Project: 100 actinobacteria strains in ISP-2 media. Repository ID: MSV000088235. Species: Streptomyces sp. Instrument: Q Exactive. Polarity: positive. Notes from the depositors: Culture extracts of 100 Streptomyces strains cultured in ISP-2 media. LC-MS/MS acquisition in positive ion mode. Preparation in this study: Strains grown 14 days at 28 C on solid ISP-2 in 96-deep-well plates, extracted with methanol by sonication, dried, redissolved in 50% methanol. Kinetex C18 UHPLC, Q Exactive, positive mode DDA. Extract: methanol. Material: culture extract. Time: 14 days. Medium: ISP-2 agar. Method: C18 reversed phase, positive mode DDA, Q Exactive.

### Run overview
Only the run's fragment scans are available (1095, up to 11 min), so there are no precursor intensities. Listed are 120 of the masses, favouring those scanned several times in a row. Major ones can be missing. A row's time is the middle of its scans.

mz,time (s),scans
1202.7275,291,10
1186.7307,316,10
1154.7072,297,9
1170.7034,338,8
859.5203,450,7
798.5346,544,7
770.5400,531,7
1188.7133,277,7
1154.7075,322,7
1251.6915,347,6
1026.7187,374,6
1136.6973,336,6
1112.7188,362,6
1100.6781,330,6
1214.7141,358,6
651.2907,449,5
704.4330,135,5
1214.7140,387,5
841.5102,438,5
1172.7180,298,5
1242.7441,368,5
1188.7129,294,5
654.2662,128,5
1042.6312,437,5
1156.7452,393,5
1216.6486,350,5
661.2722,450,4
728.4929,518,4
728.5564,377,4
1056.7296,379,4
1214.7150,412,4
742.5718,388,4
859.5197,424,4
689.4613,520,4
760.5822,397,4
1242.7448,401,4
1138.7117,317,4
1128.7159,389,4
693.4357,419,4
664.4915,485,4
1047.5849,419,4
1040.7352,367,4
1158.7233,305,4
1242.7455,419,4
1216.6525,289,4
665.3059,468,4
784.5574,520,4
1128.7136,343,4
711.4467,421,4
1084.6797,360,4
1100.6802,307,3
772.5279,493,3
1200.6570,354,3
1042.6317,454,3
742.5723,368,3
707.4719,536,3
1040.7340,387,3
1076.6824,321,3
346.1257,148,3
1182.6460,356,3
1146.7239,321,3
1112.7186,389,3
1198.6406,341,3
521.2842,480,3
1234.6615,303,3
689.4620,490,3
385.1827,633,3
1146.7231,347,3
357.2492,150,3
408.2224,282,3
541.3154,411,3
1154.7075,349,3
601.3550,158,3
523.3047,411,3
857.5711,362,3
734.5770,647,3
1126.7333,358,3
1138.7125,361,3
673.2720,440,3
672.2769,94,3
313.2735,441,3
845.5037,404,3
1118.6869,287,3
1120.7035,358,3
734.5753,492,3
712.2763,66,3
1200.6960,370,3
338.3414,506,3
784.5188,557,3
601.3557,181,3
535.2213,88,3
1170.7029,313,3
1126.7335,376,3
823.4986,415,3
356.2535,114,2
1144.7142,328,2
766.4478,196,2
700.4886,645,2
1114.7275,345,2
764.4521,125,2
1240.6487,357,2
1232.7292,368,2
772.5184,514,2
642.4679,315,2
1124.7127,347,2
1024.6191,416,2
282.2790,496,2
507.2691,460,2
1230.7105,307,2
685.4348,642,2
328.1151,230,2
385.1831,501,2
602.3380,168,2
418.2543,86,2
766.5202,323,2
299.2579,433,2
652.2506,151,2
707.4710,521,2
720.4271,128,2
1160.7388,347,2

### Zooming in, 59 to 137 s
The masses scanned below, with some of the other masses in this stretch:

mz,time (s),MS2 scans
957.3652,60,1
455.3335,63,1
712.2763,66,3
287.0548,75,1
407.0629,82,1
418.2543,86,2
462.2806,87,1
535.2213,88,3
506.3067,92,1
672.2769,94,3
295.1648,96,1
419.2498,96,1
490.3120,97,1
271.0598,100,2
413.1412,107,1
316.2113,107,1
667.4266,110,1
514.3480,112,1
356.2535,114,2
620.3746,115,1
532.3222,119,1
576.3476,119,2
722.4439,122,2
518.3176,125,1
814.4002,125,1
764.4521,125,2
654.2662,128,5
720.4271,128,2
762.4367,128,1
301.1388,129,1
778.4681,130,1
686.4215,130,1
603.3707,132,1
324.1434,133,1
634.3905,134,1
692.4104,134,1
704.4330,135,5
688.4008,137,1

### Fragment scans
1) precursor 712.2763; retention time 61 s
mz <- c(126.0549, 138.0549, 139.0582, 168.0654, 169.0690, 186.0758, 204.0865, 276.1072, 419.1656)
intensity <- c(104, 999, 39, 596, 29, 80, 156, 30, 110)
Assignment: Ion C28H46N3O18+, likely [M+H]+ of C28H45N3O18; structure open. (p = 0.74).
Peak formulas, by exact mass:
126.0549 C6H8NO2+
138.0549 C7H8NO2+
168.0654 C8H10NO3+
186.0758 C8H12NO4+
204.0865 C8H14NO5+
419.1656 C17H27N2O10+

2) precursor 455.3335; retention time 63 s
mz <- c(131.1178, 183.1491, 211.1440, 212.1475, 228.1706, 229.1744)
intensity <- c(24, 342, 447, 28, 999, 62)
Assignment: The ion at 228.1706 would be the monomer if this is a proton-bound dimer. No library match. Formula: undetermined.

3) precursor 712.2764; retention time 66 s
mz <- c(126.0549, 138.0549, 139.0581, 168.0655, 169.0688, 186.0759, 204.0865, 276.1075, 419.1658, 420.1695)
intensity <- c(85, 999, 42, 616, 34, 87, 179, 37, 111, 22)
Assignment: Ion C28H46N3O18+, likely [M+H]+ of C28H45N3O18; structure open. (p = 0.74).
Peak formulas, by exact mass:
126.0549 C6H8NO2+
138.0549 C7H8NO2+
168.0655 C8H10NO3+
186.0759 C8H12NO4+
204.0865 C8H14NO5+
419.1658 C17H27N2O10+

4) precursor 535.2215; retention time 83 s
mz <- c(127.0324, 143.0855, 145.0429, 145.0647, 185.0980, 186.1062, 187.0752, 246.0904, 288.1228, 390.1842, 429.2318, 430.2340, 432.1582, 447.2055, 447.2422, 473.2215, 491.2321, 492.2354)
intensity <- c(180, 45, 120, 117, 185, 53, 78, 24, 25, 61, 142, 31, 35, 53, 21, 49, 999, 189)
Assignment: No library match. Formula candidates: C25H35N4O7S+, score 0.13. Mass differences fit CO2 to 491.2321.

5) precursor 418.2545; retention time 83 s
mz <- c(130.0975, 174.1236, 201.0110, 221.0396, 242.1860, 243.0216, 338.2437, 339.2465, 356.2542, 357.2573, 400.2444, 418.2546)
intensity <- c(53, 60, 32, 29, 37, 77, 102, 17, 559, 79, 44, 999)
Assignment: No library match. Formula candidates: C19H36N3O7+, score 0.71. The first would be C19H35N3O7 as [M+H]+. If C19H36N3O7+: fragment formulas: 400.2444 C19H34N3O6+, 356.2542 C18H34N3O4+, 338.2437 C18H32N3O3+, 242.1860 C12H24N3O2+, 221.0396 C6H9N2O7+, 174.1236 C7H16N3O2+, 130.0975 C5H12N3O+.

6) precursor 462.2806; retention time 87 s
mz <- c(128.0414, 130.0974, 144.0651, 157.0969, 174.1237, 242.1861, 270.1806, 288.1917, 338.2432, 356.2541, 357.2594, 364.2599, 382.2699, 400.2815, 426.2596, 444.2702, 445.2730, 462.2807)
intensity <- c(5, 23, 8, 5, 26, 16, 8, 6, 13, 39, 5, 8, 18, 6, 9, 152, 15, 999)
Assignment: Tentative composition C21H40N3O8+. (p = 0.51).
Peak formulas, by exact mass:
130.0974 C5H12N3O+
144.0651 C6H10NO3+
174.1237 C7H16N3O2+
242.1861 C12H24N3O2+
270.1806 C13H24N3O3+
338.2432 C18H32N3O3+
356.2541 C18H34N3O4+
364.2599 C20H34N3O3+
382.2699 C20H36N3O4+ (loss of CH4O4)
400.2815 C20H38N3O5+ (loss of CH2O3)
426.2596 C21H36N3O6+ (loss of 2 H2O)
444.2702 C21H38N3O7+ (loss of H2O)
462.2807 C21H40N3O8+ (precursor)

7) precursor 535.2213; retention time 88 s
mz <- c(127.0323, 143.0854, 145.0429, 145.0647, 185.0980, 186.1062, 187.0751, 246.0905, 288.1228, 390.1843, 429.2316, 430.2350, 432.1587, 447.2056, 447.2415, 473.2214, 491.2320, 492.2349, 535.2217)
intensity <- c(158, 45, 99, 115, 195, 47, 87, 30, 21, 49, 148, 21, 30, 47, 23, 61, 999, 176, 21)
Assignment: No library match. Formula candidates: C25H35N4O7S+, score 0.08. Mass differences fit CO2 to 491.2320.

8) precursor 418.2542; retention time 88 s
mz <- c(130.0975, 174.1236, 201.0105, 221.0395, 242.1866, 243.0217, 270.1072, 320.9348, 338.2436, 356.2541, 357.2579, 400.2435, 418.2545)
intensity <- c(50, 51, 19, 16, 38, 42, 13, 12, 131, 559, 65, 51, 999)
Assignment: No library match. Formula candidates: C19H36N3O7+, score 0.84. The first would be C19H35N3O7 as [M+H]+. If C19H36N3O7+: assigned product ions: 400.2435 C19H34N3O6+, 356.2541 C18H34N3O4+, 338.2436 C18H32N3O3+, 242.1866 C12H24N3O2+, 174.1236 C7H16N3O2+, 130.0975 C5H12N3O+.

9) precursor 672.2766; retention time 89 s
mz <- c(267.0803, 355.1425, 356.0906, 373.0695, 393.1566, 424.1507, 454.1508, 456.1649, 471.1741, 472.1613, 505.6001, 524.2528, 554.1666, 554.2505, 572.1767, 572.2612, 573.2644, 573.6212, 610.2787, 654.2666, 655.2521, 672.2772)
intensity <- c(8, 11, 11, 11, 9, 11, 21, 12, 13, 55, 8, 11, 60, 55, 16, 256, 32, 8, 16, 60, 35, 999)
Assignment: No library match. Formula: undetermined. Mass differences fit H2O to 654.2666.

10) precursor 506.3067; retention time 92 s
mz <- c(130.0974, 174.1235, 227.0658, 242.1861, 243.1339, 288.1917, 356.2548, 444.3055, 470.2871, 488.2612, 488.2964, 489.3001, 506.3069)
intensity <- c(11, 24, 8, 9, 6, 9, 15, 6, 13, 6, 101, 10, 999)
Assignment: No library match. Formula candidates: C23H44N3O9+, score 0.33. Mass differences fit H2O to 488.2964. By mass alone: 174.1235 C7H16N3O2+, 130.0974 C5H12N3O+.

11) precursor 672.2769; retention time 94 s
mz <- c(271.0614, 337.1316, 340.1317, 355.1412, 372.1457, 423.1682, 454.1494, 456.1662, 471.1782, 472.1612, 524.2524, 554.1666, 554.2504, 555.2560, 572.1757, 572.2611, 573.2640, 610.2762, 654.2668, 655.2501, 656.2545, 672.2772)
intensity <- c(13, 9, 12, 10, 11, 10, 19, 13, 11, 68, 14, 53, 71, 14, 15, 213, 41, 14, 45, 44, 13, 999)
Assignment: Formula C32H36F3N7O6 ([M+H]+), rings plus double bonds: 17. No structure assigned.
Peak formulas, by exact mass:
524.2524 C30H33F3N3O2+
572.1757 C27H25F3N5O6+
654.2668 C32H35F3N7O5+ (loss of H2O)
655.2501 C32H34F3N6O6+ (loss of NH3)
672.2772 C32H37F3N7O6+ (precursor)

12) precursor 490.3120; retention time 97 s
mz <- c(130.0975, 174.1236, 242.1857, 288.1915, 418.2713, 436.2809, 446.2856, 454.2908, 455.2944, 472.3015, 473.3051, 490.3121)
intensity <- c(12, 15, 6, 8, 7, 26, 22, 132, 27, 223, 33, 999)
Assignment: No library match. Formula candidates: C23H44N3O8+, score 0.85. The first would be C23H43N3O8 as [M+H]+. If C23H44N3O8+: assigned product ions: 472.3015 C23H42N3O7+, 454.2908 C23H40N3O6+, 446.2856 C21H40N3O7+, 436.2809 C23H38N3O5+, 174.1236 C7H16N3O2+, 130.0975 C5H12N3O+. Mass differences fit H2O to 472.3015, 2 H2O to 454.2908, 3 H2O to 436.2809.

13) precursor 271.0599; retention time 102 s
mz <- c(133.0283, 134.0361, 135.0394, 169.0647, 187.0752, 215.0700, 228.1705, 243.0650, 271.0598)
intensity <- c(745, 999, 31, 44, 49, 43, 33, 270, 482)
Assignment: Ion formula C15H11O5+; adduct and structure open. (p = 0.99).
Peak formulas, by exact mass:
133.0283 C8H5O2+
134.0361 C8H6O2+•
169.0647 C12H9O+
187.0752 C12H11O2+ (loss of C3O3)
215.0700 C13H11O3+ (loss of C2O2)
243.0650 C14H11O4+ (loss of CO)
271.0598 C15H11O5+ (precursor)

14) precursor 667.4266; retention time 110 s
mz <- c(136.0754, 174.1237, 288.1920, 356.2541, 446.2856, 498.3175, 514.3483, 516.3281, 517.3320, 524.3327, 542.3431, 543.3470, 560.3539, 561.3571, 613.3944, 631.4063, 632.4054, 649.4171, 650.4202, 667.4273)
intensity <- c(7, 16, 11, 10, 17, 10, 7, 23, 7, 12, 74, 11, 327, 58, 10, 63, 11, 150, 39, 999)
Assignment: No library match. Formula candidates: C37H60N2NaO7+, score 0.55. The first would be C37H60N2O7 as [M+Na]+. If C37H60N2NaO7+: peaks explained: 649.4171 C37H58N2NaO6+, 560.3539 C30H51NNaO7+, 542.3431 C30H49NNaO6+, 516.3281 C28H47NNaO6+, 446.2856 C24H41NNaO5+. Mass differences fit H2O to 649.4171, 2 H2O to 631.4063.

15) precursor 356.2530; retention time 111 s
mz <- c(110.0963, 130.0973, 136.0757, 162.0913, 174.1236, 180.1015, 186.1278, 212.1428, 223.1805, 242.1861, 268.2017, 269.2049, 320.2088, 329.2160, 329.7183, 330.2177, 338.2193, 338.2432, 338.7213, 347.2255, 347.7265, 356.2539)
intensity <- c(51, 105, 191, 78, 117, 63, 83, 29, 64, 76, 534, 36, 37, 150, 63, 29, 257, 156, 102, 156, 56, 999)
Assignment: Tentative composition C18H34N3O4+. A better scan would help confirm this. (p = 0.78).
Peak formulas, by exact mass:
110.0963 C7H12N+
130.0973 C5H12N3O+
136.0757 C8H10NO+
162.0913 C10H12NO+
174.1236 C7H16N3O2+
180.1015 C10H14NO2+
186.1278 C13H16N+
212.1428 C15H18N+
223.1805 C13H23N2O+
242.1861 C12H24N3O2+
268.2017 C14H26N3O2+ (loss of C4H8O2)
338.2193 C18H30N2O4+•
338.2432 C18H32N3O3+ (loss of H2O)
356.2539 C18H34N3O4+ (precursor)

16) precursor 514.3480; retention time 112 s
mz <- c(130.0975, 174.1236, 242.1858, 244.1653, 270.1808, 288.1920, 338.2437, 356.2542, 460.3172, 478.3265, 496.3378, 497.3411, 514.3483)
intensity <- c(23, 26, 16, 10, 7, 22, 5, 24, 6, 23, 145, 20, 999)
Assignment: Tentative composition C26H48N3O7+. (p = 0.62).
Peak formulas, by exact mass:
130.0975 C5H12N3O+
174.1236 C7H16N3O2+
242.1858 C12H24N3O2+
244.1653 C11H22N3O3+
270.1808 C13H24N3O3+
288.1920 C13H26N3O4+
356.2542 C18H34N3O4+
478.3265 C26H44N3O5+ (loss of 2 H2O)
496.3378 C26H46N3O6+ (loss of H2O)
514.3483 C26H48N3O7+ (precursor)

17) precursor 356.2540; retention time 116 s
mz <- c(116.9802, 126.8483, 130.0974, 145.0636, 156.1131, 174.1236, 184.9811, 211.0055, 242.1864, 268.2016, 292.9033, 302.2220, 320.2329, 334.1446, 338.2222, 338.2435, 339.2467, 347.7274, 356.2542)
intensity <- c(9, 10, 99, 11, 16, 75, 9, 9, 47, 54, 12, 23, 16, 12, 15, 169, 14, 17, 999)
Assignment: Ion C18H34N3O4+, likely [M+H]+ of C18H33N3O4; structure open. (p = 0.72).
Peak formulas, by exact mass:
130.0974 C5H12N3O+
156.1131 C7H14N3O+
174.1236 C7H16N3O2+
242.1864 C12H24N3O2+
268.2016 C14H26N3O2+ (loss of C4H8O2)
302.2220 C18H28N3O+ (loss of 3 H2O)
320.2329 C18H30N3O2+ (loss of 2 H2O)
338.2435 C18H32N3O3+ (loss of H2O)
356.2542 C18H34N3O4+ (precursor)

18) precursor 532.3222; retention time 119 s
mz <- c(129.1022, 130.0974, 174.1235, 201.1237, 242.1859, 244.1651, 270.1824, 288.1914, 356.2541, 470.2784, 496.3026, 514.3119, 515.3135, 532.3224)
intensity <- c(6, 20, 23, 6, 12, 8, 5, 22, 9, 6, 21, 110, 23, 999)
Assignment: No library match. Formula candidates: C25H46N3O9+, score 0.44. Mass differences fit H2O to 514.3119. By mass alone: 174.1235 C7H16N3O2+, 130.0974 C5H12N3O+, 129.1022 C6H13N2O+.

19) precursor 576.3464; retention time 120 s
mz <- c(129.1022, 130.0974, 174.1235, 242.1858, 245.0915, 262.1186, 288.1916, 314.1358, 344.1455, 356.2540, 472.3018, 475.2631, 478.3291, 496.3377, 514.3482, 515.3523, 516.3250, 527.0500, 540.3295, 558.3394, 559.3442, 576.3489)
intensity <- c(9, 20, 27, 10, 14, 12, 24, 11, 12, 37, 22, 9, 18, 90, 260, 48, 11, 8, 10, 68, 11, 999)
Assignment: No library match. Formula: undetermined. By mass alone: 174.1235 C7H16N3O2+, 130.0974 C5H12N3O+.

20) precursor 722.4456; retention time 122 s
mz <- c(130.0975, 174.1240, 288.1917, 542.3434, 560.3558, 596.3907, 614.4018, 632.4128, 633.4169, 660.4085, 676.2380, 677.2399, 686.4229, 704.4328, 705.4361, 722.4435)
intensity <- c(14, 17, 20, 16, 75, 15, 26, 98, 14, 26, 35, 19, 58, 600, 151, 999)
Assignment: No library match. Formula: undetermined.

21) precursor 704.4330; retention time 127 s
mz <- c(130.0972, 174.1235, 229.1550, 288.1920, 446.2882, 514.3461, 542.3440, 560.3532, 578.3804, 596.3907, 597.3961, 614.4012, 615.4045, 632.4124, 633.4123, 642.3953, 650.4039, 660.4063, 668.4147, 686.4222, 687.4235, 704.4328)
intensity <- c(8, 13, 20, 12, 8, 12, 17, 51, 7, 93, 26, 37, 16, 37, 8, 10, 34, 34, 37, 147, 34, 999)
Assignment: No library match. Formula candidates: C35H58N7O8+, score 0.12. Mass differences fit H2O to 686.4222. By mass alone: 174.1235 C7H16N3O2+, 130.0972 C5H12N3O+.

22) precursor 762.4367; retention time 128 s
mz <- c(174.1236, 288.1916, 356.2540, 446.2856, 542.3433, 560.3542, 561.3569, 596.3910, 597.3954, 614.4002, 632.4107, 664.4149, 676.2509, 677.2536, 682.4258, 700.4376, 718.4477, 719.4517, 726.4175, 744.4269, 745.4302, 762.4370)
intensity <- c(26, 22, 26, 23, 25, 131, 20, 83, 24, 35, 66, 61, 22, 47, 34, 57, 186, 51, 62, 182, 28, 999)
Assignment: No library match. Formula: undetermined. Mass differences fit H2O to 744.4269, 2 H2O to 726.4175, CO2 to 718.4477. By mass alone: 174.1236 C7H16N3O2+.

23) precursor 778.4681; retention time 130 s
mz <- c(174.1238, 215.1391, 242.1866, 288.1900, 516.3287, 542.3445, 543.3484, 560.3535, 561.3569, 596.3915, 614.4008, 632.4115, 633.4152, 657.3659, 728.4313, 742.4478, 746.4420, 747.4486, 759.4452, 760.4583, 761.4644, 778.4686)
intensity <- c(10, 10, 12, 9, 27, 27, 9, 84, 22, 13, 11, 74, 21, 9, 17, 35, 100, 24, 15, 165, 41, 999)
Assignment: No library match. Formula: undetermined. Mass differences fit H2O to 760.4583, CH4O to 746.4420, 2 H2O to 742.4478, C6H10O4 to 632.4115. By mass alone: 174.1238 C7H16N3O2+.

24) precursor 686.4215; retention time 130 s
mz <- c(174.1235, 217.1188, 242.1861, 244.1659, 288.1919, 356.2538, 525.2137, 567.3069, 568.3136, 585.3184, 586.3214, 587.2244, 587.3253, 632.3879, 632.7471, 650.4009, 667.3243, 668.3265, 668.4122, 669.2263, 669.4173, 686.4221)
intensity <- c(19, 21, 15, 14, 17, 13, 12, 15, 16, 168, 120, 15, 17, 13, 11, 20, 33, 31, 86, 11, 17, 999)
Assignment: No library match. Formula: undetermined. Mass differences fit H2O to 668.4122, 2 H2O to 650.4009. By mass alone: 174.1235 C7H16N3O2+.

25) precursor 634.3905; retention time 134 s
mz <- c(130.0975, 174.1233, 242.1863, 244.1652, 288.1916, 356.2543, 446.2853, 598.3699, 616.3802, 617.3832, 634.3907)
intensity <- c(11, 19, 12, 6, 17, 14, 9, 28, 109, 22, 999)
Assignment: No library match. Formula candidates: C30H56N3O11+, score 0.80. The first would be C30H55N3O11 as [M+H]+. If C30H56N3O11+: fragments: 616.3802 C30H54N3O10+, 598.3699 C30H52N3O9+, 446.2853 C21H40N3O7+, 356.2543 C18H34N3O4+, 288.1916 C13H26N3O4+, 244.1652 C11H22N3O3+, 242.1863 C12H24N3O2+, 174.1233 C7H16N3O2+, 130.0975 C5H12N3O+. Mass differences fit H2O to 616.3802, 2 H2O to 598.3699.

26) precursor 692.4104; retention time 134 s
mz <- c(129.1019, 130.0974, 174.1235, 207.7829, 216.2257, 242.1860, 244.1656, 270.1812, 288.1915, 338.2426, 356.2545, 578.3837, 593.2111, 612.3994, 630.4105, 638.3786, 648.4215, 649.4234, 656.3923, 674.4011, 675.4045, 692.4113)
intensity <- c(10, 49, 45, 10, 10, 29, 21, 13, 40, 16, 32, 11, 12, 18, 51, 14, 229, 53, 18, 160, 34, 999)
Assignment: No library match. Formula candidates: C36H58N3O10+, score 0.50. The first would be C36H57N3O10 as [M+H]+. If C36H58N3O10+: fragment formulas: 674.4011 C36H56N3O9+, 656.3923 C36H54N3O8+, 648.4215 C35H58N3O8+, 638.3786 C36H52N3O7+, 630.4105 C35H56N3O7+, 612.3994 C35H54N3O6+, 356.2545 C18H34N3O4+, 338.2426 C18H32N3O3+, 288.1915 C13H26N3O4+, 270.1812 C13H24N3O3+, 244.1656 C11H22N3O3+, 242.1860 C12H24N3O2+, 174.1235 C7H16N3O2+, 130.0974 C5H12N3O+, 129.1019 C6H13N2O+. Mass differences fit H2O to 674.4011, CO2 to 648.4215.

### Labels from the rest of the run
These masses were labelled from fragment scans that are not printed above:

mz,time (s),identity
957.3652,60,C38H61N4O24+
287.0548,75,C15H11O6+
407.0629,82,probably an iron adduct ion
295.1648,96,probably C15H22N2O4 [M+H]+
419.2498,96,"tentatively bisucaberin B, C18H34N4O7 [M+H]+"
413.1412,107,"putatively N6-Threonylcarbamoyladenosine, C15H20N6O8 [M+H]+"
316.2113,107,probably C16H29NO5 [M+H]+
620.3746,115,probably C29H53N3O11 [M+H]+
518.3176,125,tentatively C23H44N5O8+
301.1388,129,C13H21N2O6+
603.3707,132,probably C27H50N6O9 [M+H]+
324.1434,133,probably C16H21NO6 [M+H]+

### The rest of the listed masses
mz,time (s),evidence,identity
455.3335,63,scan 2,unknown
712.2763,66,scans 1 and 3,probably C28H45N3O18 [M+H]+
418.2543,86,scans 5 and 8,unknown
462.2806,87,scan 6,tentatively C21H40N3O8+
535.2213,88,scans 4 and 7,unknown
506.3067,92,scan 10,unknown
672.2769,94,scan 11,probably C32H36F3N7O6 [M+H]+
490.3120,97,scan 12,unknown
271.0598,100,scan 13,C15H11O5+
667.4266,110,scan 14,unknown
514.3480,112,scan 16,tentatively C26H48N3O7+
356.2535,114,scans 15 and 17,probably C18H33N3O4 [M+H]+
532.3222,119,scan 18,unknown
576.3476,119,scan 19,unknown
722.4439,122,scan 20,unknown
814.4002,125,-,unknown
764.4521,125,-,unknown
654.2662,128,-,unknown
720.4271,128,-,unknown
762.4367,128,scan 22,unknown
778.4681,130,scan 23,unknown
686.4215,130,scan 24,unknown
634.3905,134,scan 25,unknown
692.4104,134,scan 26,unknown
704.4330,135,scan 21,unknown
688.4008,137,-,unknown